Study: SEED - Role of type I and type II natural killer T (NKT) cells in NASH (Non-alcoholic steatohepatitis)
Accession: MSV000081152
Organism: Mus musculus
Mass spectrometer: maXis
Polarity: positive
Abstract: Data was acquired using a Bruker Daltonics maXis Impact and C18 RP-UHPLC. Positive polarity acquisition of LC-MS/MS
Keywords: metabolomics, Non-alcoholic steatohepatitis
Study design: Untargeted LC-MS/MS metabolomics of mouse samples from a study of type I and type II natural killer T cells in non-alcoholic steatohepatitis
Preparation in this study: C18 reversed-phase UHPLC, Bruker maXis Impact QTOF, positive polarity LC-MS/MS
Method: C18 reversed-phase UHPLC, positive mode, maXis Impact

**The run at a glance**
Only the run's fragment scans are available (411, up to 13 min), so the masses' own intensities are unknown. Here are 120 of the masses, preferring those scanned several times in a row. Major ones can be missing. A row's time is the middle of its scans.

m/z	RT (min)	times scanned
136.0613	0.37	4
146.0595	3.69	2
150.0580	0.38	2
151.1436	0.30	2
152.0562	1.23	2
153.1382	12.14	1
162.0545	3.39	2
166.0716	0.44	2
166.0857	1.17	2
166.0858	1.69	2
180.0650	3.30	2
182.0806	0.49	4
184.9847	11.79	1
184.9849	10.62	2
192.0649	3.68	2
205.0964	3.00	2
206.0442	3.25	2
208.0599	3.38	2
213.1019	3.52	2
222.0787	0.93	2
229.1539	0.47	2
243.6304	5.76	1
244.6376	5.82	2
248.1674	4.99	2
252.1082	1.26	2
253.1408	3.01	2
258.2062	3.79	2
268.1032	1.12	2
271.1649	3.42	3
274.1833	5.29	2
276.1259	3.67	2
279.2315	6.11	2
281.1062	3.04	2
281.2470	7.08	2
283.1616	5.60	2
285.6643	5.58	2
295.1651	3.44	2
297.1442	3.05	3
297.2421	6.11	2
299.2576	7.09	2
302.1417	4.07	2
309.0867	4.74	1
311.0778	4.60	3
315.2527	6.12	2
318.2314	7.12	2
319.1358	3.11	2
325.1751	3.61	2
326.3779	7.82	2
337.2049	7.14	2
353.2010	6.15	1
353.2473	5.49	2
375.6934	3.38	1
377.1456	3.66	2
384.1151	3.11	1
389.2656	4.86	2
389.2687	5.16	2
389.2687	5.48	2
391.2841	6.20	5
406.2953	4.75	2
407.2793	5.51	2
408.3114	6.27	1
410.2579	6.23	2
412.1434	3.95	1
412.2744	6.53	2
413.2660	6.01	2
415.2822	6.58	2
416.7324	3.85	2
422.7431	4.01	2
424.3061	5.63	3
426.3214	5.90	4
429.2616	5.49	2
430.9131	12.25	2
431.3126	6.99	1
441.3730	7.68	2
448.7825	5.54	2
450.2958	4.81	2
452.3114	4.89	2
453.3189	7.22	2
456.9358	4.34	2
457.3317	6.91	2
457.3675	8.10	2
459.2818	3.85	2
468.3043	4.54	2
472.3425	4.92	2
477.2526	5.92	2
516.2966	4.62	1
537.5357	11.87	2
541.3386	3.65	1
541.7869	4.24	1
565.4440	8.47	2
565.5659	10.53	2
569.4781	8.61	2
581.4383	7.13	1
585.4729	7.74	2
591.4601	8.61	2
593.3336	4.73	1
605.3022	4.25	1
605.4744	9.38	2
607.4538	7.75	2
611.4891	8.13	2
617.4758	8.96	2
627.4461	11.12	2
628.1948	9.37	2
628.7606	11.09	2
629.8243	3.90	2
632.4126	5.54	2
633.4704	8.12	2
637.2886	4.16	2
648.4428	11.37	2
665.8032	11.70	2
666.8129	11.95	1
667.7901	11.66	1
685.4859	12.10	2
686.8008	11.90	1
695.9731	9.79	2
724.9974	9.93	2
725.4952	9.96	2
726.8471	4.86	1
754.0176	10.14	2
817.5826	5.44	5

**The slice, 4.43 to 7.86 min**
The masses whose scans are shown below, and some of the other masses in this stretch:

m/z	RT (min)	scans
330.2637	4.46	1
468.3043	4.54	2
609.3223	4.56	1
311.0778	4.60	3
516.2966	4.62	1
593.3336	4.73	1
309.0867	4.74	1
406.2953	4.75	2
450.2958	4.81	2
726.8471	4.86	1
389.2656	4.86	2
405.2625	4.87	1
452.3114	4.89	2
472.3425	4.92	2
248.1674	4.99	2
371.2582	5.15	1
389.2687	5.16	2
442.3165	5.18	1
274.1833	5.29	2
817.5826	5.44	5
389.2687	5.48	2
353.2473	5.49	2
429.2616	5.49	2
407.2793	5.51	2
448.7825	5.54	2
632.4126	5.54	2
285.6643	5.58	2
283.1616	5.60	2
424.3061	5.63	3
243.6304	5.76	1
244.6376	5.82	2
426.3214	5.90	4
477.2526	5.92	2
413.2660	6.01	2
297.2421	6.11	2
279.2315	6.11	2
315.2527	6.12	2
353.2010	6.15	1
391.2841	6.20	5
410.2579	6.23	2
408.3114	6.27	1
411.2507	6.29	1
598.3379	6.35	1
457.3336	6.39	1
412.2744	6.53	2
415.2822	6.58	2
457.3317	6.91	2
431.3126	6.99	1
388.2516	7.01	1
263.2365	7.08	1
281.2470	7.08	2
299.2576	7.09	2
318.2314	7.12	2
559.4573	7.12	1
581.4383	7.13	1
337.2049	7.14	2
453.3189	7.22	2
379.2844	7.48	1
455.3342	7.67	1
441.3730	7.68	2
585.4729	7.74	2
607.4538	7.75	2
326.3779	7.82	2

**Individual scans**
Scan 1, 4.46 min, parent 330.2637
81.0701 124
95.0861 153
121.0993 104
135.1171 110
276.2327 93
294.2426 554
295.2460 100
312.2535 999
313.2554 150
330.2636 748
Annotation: Ion C18H36NO4+, likely [M+H]+ of C18H35NO4; structure open.
Assigned peaks: 330.2636 = C18H36NO4+ (precursor); 312.2535 = C18H34NO3+ loss of H2O; 294.2426 = C18H32NO2+ loss of 2 H2O; 276.2327 = C18H30NO+ loss of 3 H2O; 135.1171 = C10H15+; 95.0861 = C7H11+; 81.0701 = C6H9+

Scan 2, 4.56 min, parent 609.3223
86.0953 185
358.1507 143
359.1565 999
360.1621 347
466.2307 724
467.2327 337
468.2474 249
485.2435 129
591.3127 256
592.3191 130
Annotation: Ion C33H45N4O7+, likely [M+H]+ of C33H44N4O7; structure open. Likely class: Tetrapyrroles and derivatives.
Assigned peaks: 591.3127 = C33H43N4O6+ loss of H2O; 485.2435 = C30H33N2O4+; 468.2474 = C26H34N3O5+; 466.2307 = C26H32N3O5+; 359.1565 = C14H23N4O7+; 358.1507 = C19H22N2O5+•; 86.0953 = C5H12N+

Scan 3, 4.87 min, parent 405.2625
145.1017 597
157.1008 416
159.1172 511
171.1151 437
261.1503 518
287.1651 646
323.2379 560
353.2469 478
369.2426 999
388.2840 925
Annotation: The ion is C24H37O5+.
Assigned peaks: 369.2426 = C24H33O3+ loss of 2 H2O; 323.2379 = C23H31O+; 287.1651 = C18H23O3+; 159.1172 = C12H15+; 157.1008 = C12H13+; 145.1017 = C11H13+
Structure candidates, most likely first: 10% CC(CCC(=O)O)C1CCC2C3C(=CC(=O)C12C)C1(C)CCC(O)CC1CC3O as [M+H]+; 10% CC(CC(O)C(=O)O)C1CCC2C3C(=O)CC4CC(O)CCC4(C)C3CC(O)C12C as [M+H-H2O]+ (in silico); 80% something else

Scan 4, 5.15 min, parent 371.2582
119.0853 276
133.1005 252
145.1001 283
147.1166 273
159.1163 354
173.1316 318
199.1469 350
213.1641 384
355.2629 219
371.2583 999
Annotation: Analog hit: a known compound | CC(CC(O)C(=O)O)C1CCC2C3C(O)CC4CC(O)CCC4(C)C3CCC12C | [M+H-2H2O]+ | delta -2.0157 | -H2. 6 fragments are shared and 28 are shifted. Ion formula C24H35O3+. The formula is firmer than the structure.
Assigned peaks: 371.2583 = C24H35O3+ (precursor); 213.1641 = C16H21+; 199.1469 = C15H19+; 173.1316 = C13H17+; 159.1163 = C12H15+; 147.1166 = C11H15+; 145.1001 = C11H13+; 133.1005 = C10H13+; 119.0853 = C9H11+

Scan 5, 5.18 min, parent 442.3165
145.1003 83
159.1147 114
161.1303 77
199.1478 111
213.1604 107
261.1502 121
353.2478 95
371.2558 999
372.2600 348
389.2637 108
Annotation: Ion C24H44NO6+, likely [M+NH4]+ of C24H40O6; structure open. Likely class: Steroids and steroid derivatives.
Assigned peaks: 371.2558 = C24H35O3+; 353.2478 = C24H33O2+; 199.1478 = C15H19+; 145.1003 = C11H13+
Structure candidates for C24H40O6 [M+NH4]+, most likely first: 4% alpha-Phocaecholic acid, CC(CC(O)C(=O)O)C1CCC2C3C(O)CC4CC(O)CCC4(C)C3CC(O)C12C; 4% CC(CCC(=O)O)C1CCC2C3C(O)CC4(O)CC(O)CCC4(C)C3CC(O)C12C; 3% CC(CCC(=O)O)C1CCC2C3C(O)CC4CC(O)CCC4(CO)C3CC(O)C12C; 3% CC(CC(O)C(=O)O)C1(O)CCC2C3C(O)CC4CC(O)CCC4(C)C3CCC21C; 86% something else

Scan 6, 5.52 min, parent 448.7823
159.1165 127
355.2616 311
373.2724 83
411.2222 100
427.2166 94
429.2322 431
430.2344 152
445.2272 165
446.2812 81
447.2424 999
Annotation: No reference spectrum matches. No formula scored well. By mass alone: 159.1165 C12H15+.

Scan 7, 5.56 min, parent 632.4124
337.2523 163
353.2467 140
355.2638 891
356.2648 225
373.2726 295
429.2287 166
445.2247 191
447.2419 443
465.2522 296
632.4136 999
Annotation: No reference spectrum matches. No formula scored well.

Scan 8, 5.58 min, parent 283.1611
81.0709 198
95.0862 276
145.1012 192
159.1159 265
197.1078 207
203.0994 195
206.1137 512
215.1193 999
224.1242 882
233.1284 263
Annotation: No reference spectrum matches. No formula scored well.

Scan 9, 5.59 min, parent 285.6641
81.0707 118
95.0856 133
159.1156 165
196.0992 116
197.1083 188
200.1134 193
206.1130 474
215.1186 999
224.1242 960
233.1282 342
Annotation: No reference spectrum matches. No formula scored well. By mass alone: 81.0707 C6H9+.

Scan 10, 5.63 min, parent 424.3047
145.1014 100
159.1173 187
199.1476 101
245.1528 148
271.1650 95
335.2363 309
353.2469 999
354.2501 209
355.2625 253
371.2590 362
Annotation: [M+NH4]+ of C24H38O5; best candidate, uncertain: 7-Ketodeoxycholic acid, CC(CCC(=O)O)C1CCC2C3C(=O)CC4CC(O)CCC4(C)C3CC(O)C12C.
Assigned peaks: 371.2590 = C24H35O3+ loss of 2 H2O + NH3; 353.2469 = C24H33O2+; 335.2363 = C24H31O+; 199.1476 = C15H19+; 159.1173 = C12H15+; 145.1014 = C11H13+
Structure candidates for C24H38O5 [M+NH4]+, most likely first: 63% 7-Ketodeoxycholic acid, CC(CCC(=O)O)C1CCC2C3C(=O)CC4CC(O)CCC4(C)C3CC(O)C12C; 37% something else

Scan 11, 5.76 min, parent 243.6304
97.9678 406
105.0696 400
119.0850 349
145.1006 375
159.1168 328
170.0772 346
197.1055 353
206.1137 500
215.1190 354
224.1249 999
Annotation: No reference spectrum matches. No formula scored well.

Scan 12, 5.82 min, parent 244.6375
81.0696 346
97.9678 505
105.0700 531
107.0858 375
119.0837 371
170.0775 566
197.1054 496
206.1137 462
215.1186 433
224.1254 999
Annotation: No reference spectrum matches. No formula scored well.

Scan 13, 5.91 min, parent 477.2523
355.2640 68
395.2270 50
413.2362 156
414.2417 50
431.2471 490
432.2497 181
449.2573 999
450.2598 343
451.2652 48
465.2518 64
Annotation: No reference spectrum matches. No formula scored well. Losses from the precursor: CO to 449.2573, CH2O2 to 431.2471, CH2O2 + H2O to 413.2362.

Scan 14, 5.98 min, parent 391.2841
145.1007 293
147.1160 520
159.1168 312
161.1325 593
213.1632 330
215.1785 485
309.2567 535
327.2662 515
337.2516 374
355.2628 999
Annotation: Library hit: 12-Ketolithocholic acid; C24H38O4; [M+H]+; O=C1CC2C(CCC3CC(O)CCC32C)C2CCC(C(C)CCC(=O)O)C12C. Regioisomers cannot be ruled out by MS2.
Assigned peaks: 355.2628 = C24H35O2+ loss of 2 H2O; 337.2516 = C24H33O+ loss of 3 H2O; 327.2662 = C23H35O+ loss of CH2O2 + H2O; 309.2567 = C23H33+; 215.1785 = C16H23+; 213.1632 = C16H21+; 161.1325 = C12H17+; 159.1168 = C12H15+; 147.1160 = C11H15+; 145.1007 = C11H13+

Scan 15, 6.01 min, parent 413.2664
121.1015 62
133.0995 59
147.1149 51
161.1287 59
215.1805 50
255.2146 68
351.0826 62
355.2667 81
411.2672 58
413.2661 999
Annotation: The ion is C24H38NaO4+. A better scan would help confirm this.

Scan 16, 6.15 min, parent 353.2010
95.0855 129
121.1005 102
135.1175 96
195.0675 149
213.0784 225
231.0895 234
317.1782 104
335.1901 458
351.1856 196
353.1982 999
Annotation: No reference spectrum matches. No formula scored well. Losses from the precursor: H2O to 335.1901, 2 H2O to 317.1782. By mass alone: 135.1175 C10H15+, 121.1005 C9H13+, 95.0855 C7H11+.

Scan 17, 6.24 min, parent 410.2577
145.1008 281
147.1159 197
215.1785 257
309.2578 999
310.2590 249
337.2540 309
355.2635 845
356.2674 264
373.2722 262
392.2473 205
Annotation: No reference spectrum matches. No formula scored well. Losses from the precursor: H2O to 392.2473. By mass alone: 147.1159 C11H15+, 145.1008 C11H13+.

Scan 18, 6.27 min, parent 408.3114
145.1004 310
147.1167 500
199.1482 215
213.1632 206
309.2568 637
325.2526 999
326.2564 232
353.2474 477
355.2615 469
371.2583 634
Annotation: This mass peaks at the same time as that of scan 14, and the two masses fit one molecule, C24H38O4, as [M+H]+ there and [M+NH4]+ here. [M+NH4]+ of C24H38O4; probably 12-Ketolithocholic acid, CC(CCC(=O)O)C1CCC2C3CCC4CC(O)CCC4(C)C3CC(=O)C12C or a near isomer. Likely class: Steroids and steroid derivatives.
Assigned peaks: 355.2615 = C24H35O2+ loss of 2 H2O + NH3; 325.2526 = C23H33O+; 309.2568 = C23H33+; 213.1632 = C16H21+; 199.1482 = C15H19+; 147.1167 = C11H15+; 145.1004 = C11H13+
Structure candidates for C24H38O4 [M+NH4]+, most likely first: 40% 12-Ketolithocholic acid, CC(CCC(=O)O)C1CCC2C3CCC4CC(O)CCC4(C)C3CC(=O)C12C; 8% 7alpha-hydroxy-3-oxo-5beta-cholan-24-oate, CC(CCC(=O)O)C1CCC2C3C(O)CC4CC(=O)CCC4(C)C3CCC12C; 5% 7beta-Hydroxy-12-oxo-5beta-cholan-24-oic Acid, CC(CCC(=O)O)C1CCC2C3C(O)CC4CCCCC4(C)C3CC(=O)C12C; 3% CC(CCC(=O)O)C1CCC2C3CC(=O)C4CC(O)CCC4(C)C3CCC12C; 44% something else

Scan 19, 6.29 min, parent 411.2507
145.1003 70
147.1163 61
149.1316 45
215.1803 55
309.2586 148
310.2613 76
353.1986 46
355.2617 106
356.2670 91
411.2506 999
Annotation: Ion C24H36NaO4+, likely [M+Na]+ of C24H36O4; structure open.
Assigned peaks: 309.2586 = C23H33+; 215.1803 = C16H23+; 149.1316 = C11H17+; 147.1163 = C11H15+; 145.1003 = C11H13+
Structure candidates for C24H36O4 [M+Na]+, most likely first: 38% 3,12-Diketocholanic acid, CC(CCC(=O)O)C1CCC2C3CCC4CC(=O)CCC4(C)C3CC(=O)C12C; 9% 3,7-Diketocholanic acid, CC(CCC(=O)O)C1CCC2C3C(=O)CC4CC(=O)CCC4(C)C3CCC12C; 53% something else

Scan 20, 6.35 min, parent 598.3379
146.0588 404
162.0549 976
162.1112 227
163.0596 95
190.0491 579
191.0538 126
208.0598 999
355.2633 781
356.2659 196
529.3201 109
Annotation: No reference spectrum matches. Tentative formulas, best first: C31H52NO8S+, score 0.09.

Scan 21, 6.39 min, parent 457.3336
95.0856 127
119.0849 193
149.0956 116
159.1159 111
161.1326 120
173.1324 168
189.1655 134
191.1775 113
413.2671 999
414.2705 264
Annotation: Ion formula probably C29H45O4+.
Assigned peaks: 413.2671 = C26H37O4+ loss of C3H8; 173.1324 = C13H17+; 161.1326 = C12H17+; 159.1159 = C12H15+; 149.0956 = C10H13O+; 119.0849 = C9H11+; 95.0856 = C7H11+

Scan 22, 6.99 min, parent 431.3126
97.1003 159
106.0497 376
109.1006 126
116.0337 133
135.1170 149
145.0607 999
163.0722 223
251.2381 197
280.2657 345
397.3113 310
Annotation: Ion C22H43N2O6+, likely [M+H]+ of C22H42N2O6; structure open. Likely class: Carboxylic acids and derivatives.
Assigned peaks: 145.0607 = C5H9N2O3+; 135.1170 = C10H15+; 116.0337 = C4H6NO3+; 109.1006 = C8H13+; 106.0497 = C3H8NO3+; 97.1003 = C7H13+

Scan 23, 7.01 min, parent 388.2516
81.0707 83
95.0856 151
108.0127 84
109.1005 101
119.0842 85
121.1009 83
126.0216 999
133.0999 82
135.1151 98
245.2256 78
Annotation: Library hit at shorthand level: FA 18:2 amide of taurine | C20H37NO4S | [M+H]+.
Assigned peaks: 245.2256 = C18H29+; 133.0999 = C10H13+; 126.0216 = C2H8NO3S+; 121.1009 = C9H13+; 119.0842 = C9H11+; 109.1005 = C8H13+; 95.0856 = C7H11+; 81.0707 = C6H9+

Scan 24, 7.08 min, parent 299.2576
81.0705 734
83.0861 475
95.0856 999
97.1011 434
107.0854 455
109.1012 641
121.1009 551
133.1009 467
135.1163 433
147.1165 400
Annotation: The ion is C18H35O3+.
Assigned peaks: 147.1165 = C11H15+; 135.1163 = C10H15+; 133.1009 = C10H13+; 121.1009 = C9H13+; 109.1012 = C8H13+; 107.0854 = C8H11+; 97.1011 = C7H13+; 95.0856 = C7H11+; 83.0861 = C6H11+; 81.0705 = C6H9+

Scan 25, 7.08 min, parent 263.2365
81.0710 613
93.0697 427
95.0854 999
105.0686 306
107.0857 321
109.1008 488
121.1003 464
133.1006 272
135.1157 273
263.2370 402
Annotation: The ion is C18H31O+.
Assigned peaks: 263.2370 = C18H31O+ (precursor); 135.1157 = C10H15+; 133.1006 = C10H13+; 121.1003 = C9H13+; 109.1008 = C8H13+; 107.0857 = C8H11+; 105.0686 = C8H9+; 95.0854 = C7H11+; 93.0697 = C7H9+

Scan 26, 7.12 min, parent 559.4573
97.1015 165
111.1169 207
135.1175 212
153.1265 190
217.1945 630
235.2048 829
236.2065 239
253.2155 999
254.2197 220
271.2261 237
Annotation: Ion C32H63O7+, likely [M+H]+ of C32H62O7; structure open.
Assigned peaks: 271.2261 = C16H31O3+; 253.2155 = C16H29O2+; 235.2048 = C16H27O+; 217.1945 = C16H25+; 153.1265 = C10H17O+; 135.1175 = C10H15+; 111.1169 = C8H15+; 97.1015 = C7H13+
Structure candidates for C32H62O7 [M+H]+, most likely first: 17% O=C(O)CCCCCCCCC(O)CCCCCCOC(=O)CCCCCCCCC(O)CCCCCCO; 6% O=C(O)CCCCCCCCC(CCCCCCO)OC(=O)CCCCCCCCC(O)CCCCCCO; 77% something else

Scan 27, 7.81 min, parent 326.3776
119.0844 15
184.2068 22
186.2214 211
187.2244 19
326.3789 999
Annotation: [M]+ of C22H48N: Didecyl-dimethylammonium, CCCCCCCCCC[N+](C)(C)CCCCCCCCCC, or an isomer much like it.
Assigned peaks: 326.3789 = C22H48N+ (precursor); 186.2214 = C12H28N+

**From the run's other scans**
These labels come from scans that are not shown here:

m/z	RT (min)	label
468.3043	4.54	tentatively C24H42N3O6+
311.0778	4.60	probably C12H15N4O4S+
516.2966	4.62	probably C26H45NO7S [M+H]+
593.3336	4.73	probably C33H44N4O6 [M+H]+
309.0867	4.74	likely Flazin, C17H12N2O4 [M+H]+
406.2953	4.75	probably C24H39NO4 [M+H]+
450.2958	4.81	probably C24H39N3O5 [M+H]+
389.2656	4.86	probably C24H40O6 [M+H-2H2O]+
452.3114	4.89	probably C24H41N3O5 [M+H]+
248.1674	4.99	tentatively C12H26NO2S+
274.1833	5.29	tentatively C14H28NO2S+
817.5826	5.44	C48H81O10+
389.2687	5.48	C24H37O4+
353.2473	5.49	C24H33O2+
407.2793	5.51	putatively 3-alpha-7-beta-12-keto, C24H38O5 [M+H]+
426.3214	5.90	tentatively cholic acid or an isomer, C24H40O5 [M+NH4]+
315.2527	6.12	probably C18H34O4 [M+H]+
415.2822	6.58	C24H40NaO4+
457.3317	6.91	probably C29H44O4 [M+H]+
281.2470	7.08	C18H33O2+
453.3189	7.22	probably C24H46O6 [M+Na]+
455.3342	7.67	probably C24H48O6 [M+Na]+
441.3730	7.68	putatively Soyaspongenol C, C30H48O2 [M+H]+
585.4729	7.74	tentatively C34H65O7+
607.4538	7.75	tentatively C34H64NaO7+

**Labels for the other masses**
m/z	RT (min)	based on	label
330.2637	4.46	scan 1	probably C18H35NO4 [M+H]+
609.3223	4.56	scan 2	probably C33H44N4O7 [M+H]+
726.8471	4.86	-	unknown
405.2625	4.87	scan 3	C24H37O5+
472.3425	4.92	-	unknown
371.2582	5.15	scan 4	C24H35O3+
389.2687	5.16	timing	probably [M+H-2H2O]+ of the molecule that gives 442.3165 (C24H40O6)
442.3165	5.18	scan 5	probably C24H40O6 [M+NH4]+
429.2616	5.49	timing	probably [M+Na]+ of the molecule that gives 407.2793 (putatively 3-alpha-7-beta-12-keto)
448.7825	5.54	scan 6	unknown
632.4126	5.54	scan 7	unknown
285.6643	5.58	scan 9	unknown
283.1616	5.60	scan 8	unknown
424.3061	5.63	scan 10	tentatively 7-Ketodeoxycholic acid, C24H38O5 [M+NH4]+
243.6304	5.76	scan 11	unknown
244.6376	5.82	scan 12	unknown
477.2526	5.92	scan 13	unknown
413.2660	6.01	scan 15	probably C24H38NaO4+
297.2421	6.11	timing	probably [M+H-H2O]+ of the molecule that gives 315.2527 (C18H34O4)
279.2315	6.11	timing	probably [M+H-2H2O]+ of the molecule that gives 315.2527 (C18H34O4)
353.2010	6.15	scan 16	unknown
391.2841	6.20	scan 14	putatively 12-Ketolithocholic acid, C24H38O4 [M+H]+
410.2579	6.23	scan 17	unknown
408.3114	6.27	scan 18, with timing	probably [M+NH4]+ of the molecule that gives 391.2841 (putatively 12-Ketolithocholic acid)
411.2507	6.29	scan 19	probably C24H36O4 [M+Na]+
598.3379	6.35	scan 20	unknown
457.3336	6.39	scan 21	tentatively C29H45O4+
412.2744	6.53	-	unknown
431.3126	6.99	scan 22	probably C22H42N2O6 [M+H]+
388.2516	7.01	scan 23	putatively FA 18:2 amide of taurine, C20H37NO4S [M+H]+
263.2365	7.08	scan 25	C18H31O+
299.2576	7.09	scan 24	C18H35O3+
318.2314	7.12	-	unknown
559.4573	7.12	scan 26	probably C32H62O7 [M+H]+
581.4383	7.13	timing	probably [M+Na]+ of the molecule that gives 559.4573 (C32H62O7)
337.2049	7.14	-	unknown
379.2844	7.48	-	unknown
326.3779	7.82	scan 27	Didecyl-dimethylammonium or an isomer, C22H48N [M]+, usually a lab contaminant

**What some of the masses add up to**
- At 5.18 min, 2 masses probably come from one molecule, C24H40O6: 442.3165 [M+NH4]+ and 389.2687 [M+H-2H2O]+.
- At 5.51 min, 2 masses probably come from one molecule, putatively 3-alpha-7-beta-12-keto (C24H38O5): 407.2793 [M+H]+ and 429.2616 [M+Na]+.
- At 6.12 min, 3 masses probably come from one molecule, C18H34O4: 315.2527 [M+H]+, 297.2421 [M+H-H2O]+ and 279.2315 [M+H-2H2O]+.
- At 6.20 min, 2 masses probably come from one molecule, putatively 12-Ketolithocholic acid (C24H38O4): 391.2841 [M+H]+ and 408.3114 [M+NH4]+.
- At 7.12 min, 2 masses probably come from one molecule, C32H62O7: 559.4573 [M+H]+ and 581.4383 [M+Na]+.